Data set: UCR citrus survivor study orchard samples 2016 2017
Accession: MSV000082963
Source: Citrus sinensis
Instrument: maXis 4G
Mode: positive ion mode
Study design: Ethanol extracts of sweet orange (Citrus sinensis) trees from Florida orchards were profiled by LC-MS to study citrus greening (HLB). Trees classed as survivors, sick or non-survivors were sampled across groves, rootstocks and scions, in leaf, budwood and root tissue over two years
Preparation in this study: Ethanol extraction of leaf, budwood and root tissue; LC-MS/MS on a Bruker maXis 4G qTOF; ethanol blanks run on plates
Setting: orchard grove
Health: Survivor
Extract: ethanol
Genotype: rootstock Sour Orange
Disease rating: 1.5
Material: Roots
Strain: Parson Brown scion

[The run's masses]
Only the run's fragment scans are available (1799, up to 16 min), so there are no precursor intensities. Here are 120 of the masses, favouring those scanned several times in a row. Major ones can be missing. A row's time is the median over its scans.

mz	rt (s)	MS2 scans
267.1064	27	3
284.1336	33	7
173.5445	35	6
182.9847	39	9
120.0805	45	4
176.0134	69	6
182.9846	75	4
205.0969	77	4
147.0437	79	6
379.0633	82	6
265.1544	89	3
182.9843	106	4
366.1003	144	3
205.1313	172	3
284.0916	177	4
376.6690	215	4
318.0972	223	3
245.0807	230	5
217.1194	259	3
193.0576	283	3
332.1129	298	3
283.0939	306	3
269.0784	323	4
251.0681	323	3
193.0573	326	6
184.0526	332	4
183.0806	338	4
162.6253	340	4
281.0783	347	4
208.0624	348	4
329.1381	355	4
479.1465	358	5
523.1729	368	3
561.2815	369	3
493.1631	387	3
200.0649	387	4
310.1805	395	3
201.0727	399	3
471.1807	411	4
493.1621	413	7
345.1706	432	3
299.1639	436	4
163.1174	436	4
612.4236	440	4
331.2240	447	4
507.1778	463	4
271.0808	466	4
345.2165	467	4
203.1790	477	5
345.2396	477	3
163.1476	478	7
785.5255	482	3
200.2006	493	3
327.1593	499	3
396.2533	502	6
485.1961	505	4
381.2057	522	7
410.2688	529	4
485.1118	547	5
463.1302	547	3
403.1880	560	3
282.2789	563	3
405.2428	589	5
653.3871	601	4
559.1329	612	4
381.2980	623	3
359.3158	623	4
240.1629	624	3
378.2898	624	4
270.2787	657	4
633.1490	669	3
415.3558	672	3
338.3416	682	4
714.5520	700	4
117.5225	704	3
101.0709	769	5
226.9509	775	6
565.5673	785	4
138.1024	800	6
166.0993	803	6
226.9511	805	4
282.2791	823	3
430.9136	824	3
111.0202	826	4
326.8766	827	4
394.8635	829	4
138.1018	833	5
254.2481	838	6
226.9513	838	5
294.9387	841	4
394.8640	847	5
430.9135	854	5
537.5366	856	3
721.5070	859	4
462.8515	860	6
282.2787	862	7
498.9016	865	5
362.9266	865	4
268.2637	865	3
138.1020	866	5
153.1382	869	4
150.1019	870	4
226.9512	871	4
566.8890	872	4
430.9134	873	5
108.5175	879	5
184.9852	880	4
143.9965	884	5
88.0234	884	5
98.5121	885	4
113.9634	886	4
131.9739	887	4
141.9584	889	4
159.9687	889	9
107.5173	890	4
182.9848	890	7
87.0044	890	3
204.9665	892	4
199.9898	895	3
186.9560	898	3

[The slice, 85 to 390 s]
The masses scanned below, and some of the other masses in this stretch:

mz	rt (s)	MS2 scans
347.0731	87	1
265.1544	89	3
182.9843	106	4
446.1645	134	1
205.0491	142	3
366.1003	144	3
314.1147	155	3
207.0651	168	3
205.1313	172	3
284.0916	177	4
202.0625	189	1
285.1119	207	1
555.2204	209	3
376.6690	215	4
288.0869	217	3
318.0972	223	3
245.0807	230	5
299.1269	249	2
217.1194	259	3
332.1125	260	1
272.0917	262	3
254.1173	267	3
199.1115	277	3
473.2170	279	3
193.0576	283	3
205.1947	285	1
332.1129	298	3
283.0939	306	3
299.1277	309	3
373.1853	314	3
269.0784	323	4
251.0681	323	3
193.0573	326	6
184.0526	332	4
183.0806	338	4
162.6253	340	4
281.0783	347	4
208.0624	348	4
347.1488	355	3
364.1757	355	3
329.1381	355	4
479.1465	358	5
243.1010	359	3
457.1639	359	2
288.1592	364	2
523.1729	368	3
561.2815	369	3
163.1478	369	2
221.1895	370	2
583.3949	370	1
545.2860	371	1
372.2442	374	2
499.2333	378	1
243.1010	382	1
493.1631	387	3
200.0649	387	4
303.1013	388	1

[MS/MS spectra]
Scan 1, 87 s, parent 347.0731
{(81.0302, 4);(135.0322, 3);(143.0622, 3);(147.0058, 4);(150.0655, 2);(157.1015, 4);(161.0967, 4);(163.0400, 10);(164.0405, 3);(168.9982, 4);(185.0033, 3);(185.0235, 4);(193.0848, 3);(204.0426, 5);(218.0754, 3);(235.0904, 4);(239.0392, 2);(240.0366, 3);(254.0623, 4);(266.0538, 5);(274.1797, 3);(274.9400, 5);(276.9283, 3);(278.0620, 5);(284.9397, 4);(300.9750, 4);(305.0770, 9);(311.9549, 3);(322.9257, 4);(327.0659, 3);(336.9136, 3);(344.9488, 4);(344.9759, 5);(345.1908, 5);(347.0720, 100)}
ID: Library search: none. Formula: undetermined. Precursor loses HF to 327.0659.

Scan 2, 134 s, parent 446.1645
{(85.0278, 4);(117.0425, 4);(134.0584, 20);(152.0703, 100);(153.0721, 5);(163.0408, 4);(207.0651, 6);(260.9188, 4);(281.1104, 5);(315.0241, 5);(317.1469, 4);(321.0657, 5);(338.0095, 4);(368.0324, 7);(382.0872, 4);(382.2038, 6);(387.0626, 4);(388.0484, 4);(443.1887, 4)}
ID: Ion C19H28NO11+, likely [M+H]+ of C19H27NO11; structure open. Estimated probability 0.72.
Chance of each structure for C19H27NO11 [M+H]+:
Lucuminamide, NC(=O)C(OC1OC(COC2OCC(O)C(O)C2O)C(O)C(O)C1O)c1ccccc1 11%
none of these 89%
Peaks:
85.0278: C4H5O2+
152.0703: C8H10NO2+
207.0651: C11H11O4+

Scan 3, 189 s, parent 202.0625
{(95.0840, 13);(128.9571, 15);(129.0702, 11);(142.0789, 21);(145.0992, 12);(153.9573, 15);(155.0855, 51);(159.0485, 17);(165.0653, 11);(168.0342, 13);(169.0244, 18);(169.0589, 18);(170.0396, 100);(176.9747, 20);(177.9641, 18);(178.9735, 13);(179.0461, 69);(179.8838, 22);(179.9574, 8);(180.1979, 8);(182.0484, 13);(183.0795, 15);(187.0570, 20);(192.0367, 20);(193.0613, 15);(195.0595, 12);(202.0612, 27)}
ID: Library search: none. Formula: undetermined. By mass alone: 129.0702 C10H9+.

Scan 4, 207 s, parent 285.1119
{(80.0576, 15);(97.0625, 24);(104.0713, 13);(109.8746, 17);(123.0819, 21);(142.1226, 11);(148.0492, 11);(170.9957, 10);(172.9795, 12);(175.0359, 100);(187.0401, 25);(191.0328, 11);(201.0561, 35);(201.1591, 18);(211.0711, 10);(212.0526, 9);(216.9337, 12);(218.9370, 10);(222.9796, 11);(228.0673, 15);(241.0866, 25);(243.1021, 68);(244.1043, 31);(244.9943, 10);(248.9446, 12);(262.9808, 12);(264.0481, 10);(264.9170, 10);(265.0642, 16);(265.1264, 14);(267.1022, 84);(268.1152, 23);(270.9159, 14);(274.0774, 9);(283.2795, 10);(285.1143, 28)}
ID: Tentative composition C17H17O4+. Much of the strong signal is not assigned to this ion.

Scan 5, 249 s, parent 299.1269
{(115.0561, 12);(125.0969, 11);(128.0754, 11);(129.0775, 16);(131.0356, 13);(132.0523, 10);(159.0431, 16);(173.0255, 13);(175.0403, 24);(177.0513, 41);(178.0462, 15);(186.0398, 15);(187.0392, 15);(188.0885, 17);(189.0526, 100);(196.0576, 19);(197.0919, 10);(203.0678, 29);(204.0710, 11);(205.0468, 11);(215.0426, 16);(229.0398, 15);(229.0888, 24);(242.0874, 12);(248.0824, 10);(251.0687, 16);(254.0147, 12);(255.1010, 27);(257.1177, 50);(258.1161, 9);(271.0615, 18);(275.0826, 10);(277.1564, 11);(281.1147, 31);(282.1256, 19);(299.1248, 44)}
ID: Tentative composition C18H19O4+. Much of the strong signal is not assigned to this ion.

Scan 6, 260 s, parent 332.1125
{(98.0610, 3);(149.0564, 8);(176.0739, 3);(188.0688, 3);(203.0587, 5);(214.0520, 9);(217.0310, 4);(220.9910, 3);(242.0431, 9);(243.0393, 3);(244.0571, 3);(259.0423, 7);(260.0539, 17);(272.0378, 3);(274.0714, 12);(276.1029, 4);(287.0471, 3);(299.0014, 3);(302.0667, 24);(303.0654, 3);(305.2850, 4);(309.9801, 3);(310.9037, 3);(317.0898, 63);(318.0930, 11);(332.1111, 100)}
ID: Ion C17H18NO6+, likely [M+H]+ of C17H17NO6; structure open. Estimated probability 0.94.
Peaks:
98.0610: C5H8NO+
188.0688: C11H10NO2+
242.0431: C13H8NO4+ (loss of C4H10O2)
260.0539: C13H10NO5+ (loss of C4H8O)
274.0714: C14H12NO5+ (loss of C3H6O)
302.0667: C15H12NO6+ (loss of C2H6)
332.1111: precursor

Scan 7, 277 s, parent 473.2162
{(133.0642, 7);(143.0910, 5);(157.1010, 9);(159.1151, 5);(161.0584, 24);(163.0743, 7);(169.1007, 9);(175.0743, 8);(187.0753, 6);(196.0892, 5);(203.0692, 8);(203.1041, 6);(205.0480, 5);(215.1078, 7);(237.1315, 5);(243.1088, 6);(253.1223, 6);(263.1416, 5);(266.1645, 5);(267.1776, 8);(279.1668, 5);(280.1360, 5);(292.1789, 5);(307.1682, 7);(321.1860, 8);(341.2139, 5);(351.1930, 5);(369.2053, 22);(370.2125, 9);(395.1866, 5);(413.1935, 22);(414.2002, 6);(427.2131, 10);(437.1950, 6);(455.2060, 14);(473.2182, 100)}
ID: Tentative composition C26H33O8+. Estimated probability 0.83.
Chance of each structure for C26H32O8 [M+H]+:
CC1(C)OC2CC(=O)OCC23C1CC(O)C1(C)C3CCC2(C)C(c3ccoc3)OC(=O)C3OC321 18%
Isoobacunoic acid, CC1(C)OC(CC(=O)O)C2(C)C1CC(=O)C1(C)C2CCC2(C)C(c3ccoc3)OC(=O)C3OC321 6%
none of these 76%
Peaks:
133.0642: C9H9O+
157.1010: C12H13+
161.0584: C10H9O2+
163.0743: C10H11O2+
169.1007: C13H13+
175.0743: C11H11O2+
187.0753: C12H11O2+
203.0692: C12H11O3+
205.0480: C11H9O4+
215.1078: C14H15O2+
237.1315: C10H21O6+
243.1088: C8H19O8+
253.1223: C17H17O2+
263.1416: C19H19O+
307.1682: C21H23O2+
321.1860: C22H25O2+
351.1930: C23H27O3+
369.2053: C23H29O4+
395.1866: C24H27O5+ (loss of C2H6O3)
413.1935: C24H29O6+ (loss of C2H4O2)
427.2131: C25H31O6+ (loss of CH2O2)
437.1950: C26H29O6+ (loss of 2 H2O)
455.2060: C26H31O7+ (loss of H2O)
473.2182: precursor

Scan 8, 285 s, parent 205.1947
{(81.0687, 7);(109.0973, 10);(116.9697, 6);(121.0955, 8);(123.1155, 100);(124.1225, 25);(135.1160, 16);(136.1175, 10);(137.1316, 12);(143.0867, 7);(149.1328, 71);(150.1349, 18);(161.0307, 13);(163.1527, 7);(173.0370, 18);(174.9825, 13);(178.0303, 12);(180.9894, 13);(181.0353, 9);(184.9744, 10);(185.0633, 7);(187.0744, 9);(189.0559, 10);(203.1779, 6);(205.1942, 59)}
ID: Ion formula C15H25+; adduct and structure open. Estimated probability 1.00.
Peaks:
81.0687: C6H9+
123.1155: C9H15+ (loss of C6H10)
135.1160: C10H15+ (loss of C5H10)
137.1316: C10H17+ (loss of C5H8)
149.1328: C11H17+ (loss of C4H8)
205.1942: precursor

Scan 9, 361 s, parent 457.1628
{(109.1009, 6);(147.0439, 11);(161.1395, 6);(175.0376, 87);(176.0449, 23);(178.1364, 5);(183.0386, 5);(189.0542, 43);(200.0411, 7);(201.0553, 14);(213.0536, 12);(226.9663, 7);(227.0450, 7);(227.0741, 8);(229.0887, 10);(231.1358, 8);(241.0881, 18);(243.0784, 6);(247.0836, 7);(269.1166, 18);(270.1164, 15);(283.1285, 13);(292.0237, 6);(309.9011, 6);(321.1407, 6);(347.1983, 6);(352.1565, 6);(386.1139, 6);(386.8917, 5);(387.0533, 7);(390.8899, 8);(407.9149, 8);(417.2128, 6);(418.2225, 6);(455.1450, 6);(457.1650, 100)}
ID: Ion C28H25O6+, likely [M+H]+ of C28H24O6; structure open. A better scan would help confirm this. Estimated probability 0.77.
Peaks:
109.1009: C8H13+
147.0439: C9H7O2+
175.0376: C10H7O3+
189.0542: C11H9O3+
201.0553: C12H9O3+
213.0536: C13H9O3+
243.0784: C18H11O+
269.1166: C17H17O3+
457.1650: precursor

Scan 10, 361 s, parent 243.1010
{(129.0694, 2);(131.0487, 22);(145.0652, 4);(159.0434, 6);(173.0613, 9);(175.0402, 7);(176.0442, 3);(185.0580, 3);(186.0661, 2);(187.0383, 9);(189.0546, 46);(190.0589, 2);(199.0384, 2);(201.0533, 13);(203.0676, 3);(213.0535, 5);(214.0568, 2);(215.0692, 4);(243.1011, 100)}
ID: Ion formula C15H15O3+; adduct and structure open. Estimated probability 1.00. Likely class: Coumarins and derivatives.
Peaks:
129.0694: C10H9+
131.0487: C9H7O+
145.0652: C10H9O+ (loss of C5H6O2)
159.0434: C10H7O2+ (loss of C5H8O)
175.0402: C10H7O3+ (loss of C5H8)
185.0580: C12H9O2+ (loss of C3H6O)
187.0383: C11H7O3+ (loss of C4H8)
189.0546: C11H9O3+ (loss of C4H6)
199.0384: C12H7O3+ (loss of C3H8)
201.0533: C12H9O3+ (loss of C3H6)
213.0535: C13H9O3+ (loss of C2H6)
215.0692: C13H11O3+ (loss of C2H4)
243.1011: precursor

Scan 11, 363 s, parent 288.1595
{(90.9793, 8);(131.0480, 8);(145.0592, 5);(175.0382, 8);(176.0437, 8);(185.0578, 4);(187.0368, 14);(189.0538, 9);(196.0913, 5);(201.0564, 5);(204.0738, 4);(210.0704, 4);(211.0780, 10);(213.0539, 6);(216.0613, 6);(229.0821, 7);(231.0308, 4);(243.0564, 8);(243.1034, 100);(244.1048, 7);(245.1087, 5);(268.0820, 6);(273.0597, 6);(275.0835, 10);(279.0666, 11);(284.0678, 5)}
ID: Ion formula C17H22NO3+; adduct and structure open. Estimated probability 0.94.
Peaks:
131.0480: C9H7O+
175.0382: C10H7O3+
189.0538: C11H9O3+ (loss of C6H13N)
243.1034: C15H15O3+ (loss of C2H7N)

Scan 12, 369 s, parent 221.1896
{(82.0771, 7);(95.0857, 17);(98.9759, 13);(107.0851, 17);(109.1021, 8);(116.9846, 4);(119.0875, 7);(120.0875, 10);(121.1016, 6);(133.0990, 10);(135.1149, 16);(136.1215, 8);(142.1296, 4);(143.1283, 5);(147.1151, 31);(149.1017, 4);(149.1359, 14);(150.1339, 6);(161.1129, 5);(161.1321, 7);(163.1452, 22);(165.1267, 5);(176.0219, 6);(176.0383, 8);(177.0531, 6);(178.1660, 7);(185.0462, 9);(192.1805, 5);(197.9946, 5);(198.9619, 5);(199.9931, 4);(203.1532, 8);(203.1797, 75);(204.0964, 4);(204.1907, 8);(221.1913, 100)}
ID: Ion formula C15H25O+; adduct and structure open.

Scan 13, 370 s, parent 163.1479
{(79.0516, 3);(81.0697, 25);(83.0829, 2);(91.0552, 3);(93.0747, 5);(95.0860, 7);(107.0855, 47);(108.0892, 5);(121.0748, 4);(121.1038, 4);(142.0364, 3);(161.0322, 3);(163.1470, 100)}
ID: Ion formula C12H19+; adduct and structure open. Estimated probability 1.00.
Peaks:
81.0697: C6H9+ (loss of C6H10)
91.0552: C7H7+ (loss of C5H12)
95.0860: C7H11+ (loss of C5H8)
107.0855: C8H11+ (loss of C4H8)
163.1470: precursor

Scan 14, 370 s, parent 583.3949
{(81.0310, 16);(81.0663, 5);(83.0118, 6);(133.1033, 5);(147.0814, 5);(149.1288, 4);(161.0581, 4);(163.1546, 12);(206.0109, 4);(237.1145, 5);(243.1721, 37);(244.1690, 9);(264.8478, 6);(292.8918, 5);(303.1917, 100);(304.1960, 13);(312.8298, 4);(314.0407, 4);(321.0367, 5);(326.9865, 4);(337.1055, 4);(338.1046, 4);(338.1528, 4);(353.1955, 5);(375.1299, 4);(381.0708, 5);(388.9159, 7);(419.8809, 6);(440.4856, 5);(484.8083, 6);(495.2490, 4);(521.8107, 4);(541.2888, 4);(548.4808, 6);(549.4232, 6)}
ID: Ion formula C34H56NaO6+; adduct and structure open. A better scan would help confirm this. Estimated probability 0.95.
Peaks:
81.0310: C3H6NaO+
83.0118: C4H3O2+
147.0814: C10H11O+
303.1917: C17H28NaO3+

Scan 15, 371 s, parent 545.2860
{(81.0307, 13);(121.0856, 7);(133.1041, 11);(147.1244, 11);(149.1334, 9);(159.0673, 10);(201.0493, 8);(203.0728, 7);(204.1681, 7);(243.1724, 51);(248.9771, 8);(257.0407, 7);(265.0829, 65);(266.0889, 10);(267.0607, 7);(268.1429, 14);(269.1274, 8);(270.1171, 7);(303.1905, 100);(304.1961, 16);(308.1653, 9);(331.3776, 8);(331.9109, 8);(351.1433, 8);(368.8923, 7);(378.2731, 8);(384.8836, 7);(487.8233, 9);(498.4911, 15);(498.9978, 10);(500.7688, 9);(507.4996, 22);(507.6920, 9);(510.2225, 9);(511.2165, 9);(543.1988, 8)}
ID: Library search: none. Formula: undetermined. By mass alone: 149.1334 C11H17+, 147.1244 C5H15N4O+, 121.0856 C5H13O3+.

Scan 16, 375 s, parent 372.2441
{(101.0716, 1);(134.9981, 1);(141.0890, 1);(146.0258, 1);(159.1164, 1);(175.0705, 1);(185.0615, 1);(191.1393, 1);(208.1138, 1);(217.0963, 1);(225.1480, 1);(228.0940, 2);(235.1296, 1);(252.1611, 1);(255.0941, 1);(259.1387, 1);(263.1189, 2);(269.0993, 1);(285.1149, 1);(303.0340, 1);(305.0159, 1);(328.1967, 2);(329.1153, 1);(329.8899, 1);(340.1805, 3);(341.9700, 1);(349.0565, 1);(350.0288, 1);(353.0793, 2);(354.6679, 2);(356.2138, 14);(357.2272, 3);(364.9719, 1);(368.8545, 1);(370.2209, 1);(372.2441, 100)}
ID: Tentative composition C25H30N3+.

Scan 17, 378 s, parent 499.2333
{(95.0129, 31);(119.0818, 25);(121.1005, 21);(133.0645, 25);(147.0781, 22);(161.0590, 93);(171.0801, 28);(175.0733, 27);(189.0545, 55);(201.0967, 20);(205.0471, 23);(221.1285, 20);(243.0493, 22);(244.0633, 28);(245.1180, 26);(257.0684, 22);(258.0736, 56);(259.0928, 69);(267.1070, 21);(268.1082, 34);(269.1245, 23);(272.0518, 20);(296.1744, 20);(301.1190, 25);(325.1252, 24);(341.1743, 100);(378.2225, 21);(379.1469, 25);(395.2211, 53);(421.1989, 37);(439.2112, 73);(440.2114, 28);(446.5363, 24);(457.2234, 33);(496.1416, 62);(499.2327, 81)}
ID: Tentative composition C28H35O8+. Estimated probability 0.84.
Chance of each structure for C28H34O8 [M+H]+:
7Alpha-Obacunyl Acetate, CC(=O)OC1CC2C(C)(C)OC(=O)C=CC2(C)C2CCC3(C)C(c4ccoc4)OC(=O)C4OC43C12C 37%
CC(=O)OC1CC(=O)C2(C)C(CC(=O)C3(C)C2CCC2(C)C(c4ccoc4)OC(=O)C4OC423)C1(C)C 9%
Epoxygedunin, CC(=O)OC1CC2C(C)(C)C(=O)C3OC3C2(C)C2CCC3(C)C(c4ccoc4)OC(=O)C4OC43C12C 5%
CC(=O)OC1C2C(C)(C)C(=O)C=CC2(C)C2CCC3(C)C(c4ccoc4)OC(=O)C4OC43C2(C)C1O 5%
none of these 44%
Peaks:
95.0129: C5H3O2+
121.1005: C9H13+
133.0645: C9H9O+
161.0590: C10H9O2+
171.0801: C12H11O+
189.0545: C11H9O3+
243.0493: C10H11O7+
245.1180: C15H17O3+
267.1070: C10H19O8+
269.1245: C10H21O8+
325.1252: C16H21O7+
341.1743: C21H25O4+
395.2211: C25H31O4+
421.1989: C26H29O5+ (loss of C2H6O3)
439.2112: C26H31O6+ (loss of C2H4O2)
457.2234: C26H33O7+ (loss of C2H2O)
499.2327: precursor

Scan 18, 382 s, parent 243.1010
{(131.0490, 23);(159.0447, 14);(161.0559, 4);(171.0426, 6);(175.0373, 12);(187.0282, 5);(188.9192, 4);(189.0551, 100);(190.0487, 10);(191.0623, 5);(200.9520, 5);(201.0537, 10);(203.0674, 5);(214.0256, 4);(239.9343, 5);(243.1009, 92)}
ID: Ion formula C15H15O3+; adduct and structure open. Estimated probability 1.00. Likely class: Coumarins and derivatives.
Peaks:
131.0490: C9H7O+
159.0447: C10H7O2+ (loss of C5H8O)
171.0426: C11H7O2+ (loss of C4H8O)
175.0373: C10H7O3+ (loss of C5H8)
189.0551: C11H9O3+ (loss of C4H6)
201.0537: C12H9O3+ (loss of C3H6)
243.1009: precursor

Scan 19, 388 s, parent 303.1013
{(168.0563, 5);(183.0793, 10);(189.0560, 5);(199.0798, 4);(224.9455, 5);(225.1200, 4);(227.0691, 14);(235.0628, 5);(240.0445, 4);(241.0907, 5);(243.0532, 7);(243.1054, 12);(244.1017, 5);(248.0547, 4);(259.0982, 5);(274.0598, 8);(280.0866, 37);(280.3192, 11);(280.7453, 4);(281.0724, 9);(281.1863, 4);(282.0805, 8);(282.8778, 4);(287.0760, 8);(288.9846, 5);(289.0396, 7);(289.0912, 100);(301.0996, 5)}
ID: Tentative composition C20H15O3+. Much of the strong signal is not assigned to this ion.

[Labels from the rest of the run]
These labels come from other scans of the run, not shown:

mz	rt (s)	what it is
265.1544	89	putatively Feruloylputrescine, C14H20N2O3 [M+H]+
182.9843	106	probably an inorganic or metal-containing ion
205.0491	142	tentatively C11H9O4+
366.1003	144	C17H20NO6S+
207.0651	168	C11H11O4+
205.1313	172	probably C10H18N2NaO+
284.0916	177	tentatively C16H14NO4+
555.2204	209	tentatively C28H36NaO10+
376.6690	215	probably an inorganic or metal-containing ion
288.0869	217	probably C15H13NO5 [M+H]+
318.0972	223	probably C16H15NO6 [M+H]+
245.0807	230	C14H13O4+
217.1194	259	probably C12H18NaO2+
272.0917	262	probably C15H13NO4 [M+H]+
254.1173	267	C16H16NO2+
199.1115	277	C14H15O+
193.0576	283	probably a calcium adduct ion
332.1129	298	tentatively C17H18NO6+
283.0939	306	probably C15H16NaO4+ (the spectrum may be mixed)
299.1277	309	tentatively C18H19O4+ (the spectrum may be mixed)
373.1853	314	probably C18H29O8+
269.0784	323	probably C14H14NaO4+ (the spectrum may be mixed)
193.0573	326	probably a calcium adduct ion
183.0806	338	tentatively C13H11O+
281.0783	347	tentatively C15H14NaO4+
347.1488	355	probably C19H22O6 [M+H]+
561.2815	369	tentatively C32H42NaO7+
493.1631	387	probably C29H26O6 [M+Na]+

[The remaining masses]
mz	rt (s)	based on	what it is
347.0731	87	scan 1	unknown
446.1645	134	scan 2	probably C19H27NO11 [M+H]+
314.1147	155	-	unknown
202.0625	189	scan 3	unknown
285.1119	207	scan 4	tentatively C17H17O4+ (the spectrum may be mixed)
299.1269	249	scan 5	tentatively C18H19O4+ (the spectrum may be mixed)
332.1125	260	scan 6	probably C17H17NO6 [M+H]+
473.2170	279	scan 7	tentatively C26H33O8+
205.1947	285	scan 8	C15H25+
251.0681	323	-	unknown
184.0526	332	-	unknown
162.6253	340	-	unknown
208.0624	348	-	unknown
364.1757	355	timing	probably [M+NH4]+ of the molecule that gives 347.1488 (C19H22O6)
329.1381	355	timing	probably [M+H-H2O]+ of the molecule that gives 347.1488 (C19H22O6)
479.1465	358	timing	probably [M+Na]+ of the molecule that gives 457.1639 (C28H24O6)
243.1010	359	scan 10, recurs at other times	C15H15O3+ (perhaps background, or a peak's tail)
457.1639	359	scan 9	probably C28H24O6 [M+H]+
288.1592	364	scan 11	C17H22NO3+
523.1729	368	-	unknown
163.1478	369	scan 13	C12H19+
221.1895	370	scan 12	probably C15H25O+
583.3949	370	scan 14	probably C34H56NaO6+
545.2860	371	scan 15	unknown
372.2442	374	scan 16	tentatively C25H30N3+
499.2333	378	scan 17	tentatively C28H35O8+
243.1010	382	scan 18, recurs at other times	C15H15O3+ (perhaps background, or a peak's tail)
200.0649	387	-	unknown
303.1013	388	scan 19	tentatively C20H15O3+ (the spectrum may be mixed)

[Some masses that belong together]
- At 355 s, 3 masses probably come from one molecule, C19H22O6: 347.1488 [M+H]+, 364.1757 [M+NH4]+ and 329.1381 [M+H-H2O]+.
- At 359 s, 2 masses probably come from one molecule, C28H24O6: 457.1639 [M+H]+ and 479.1465 [M+Na]+.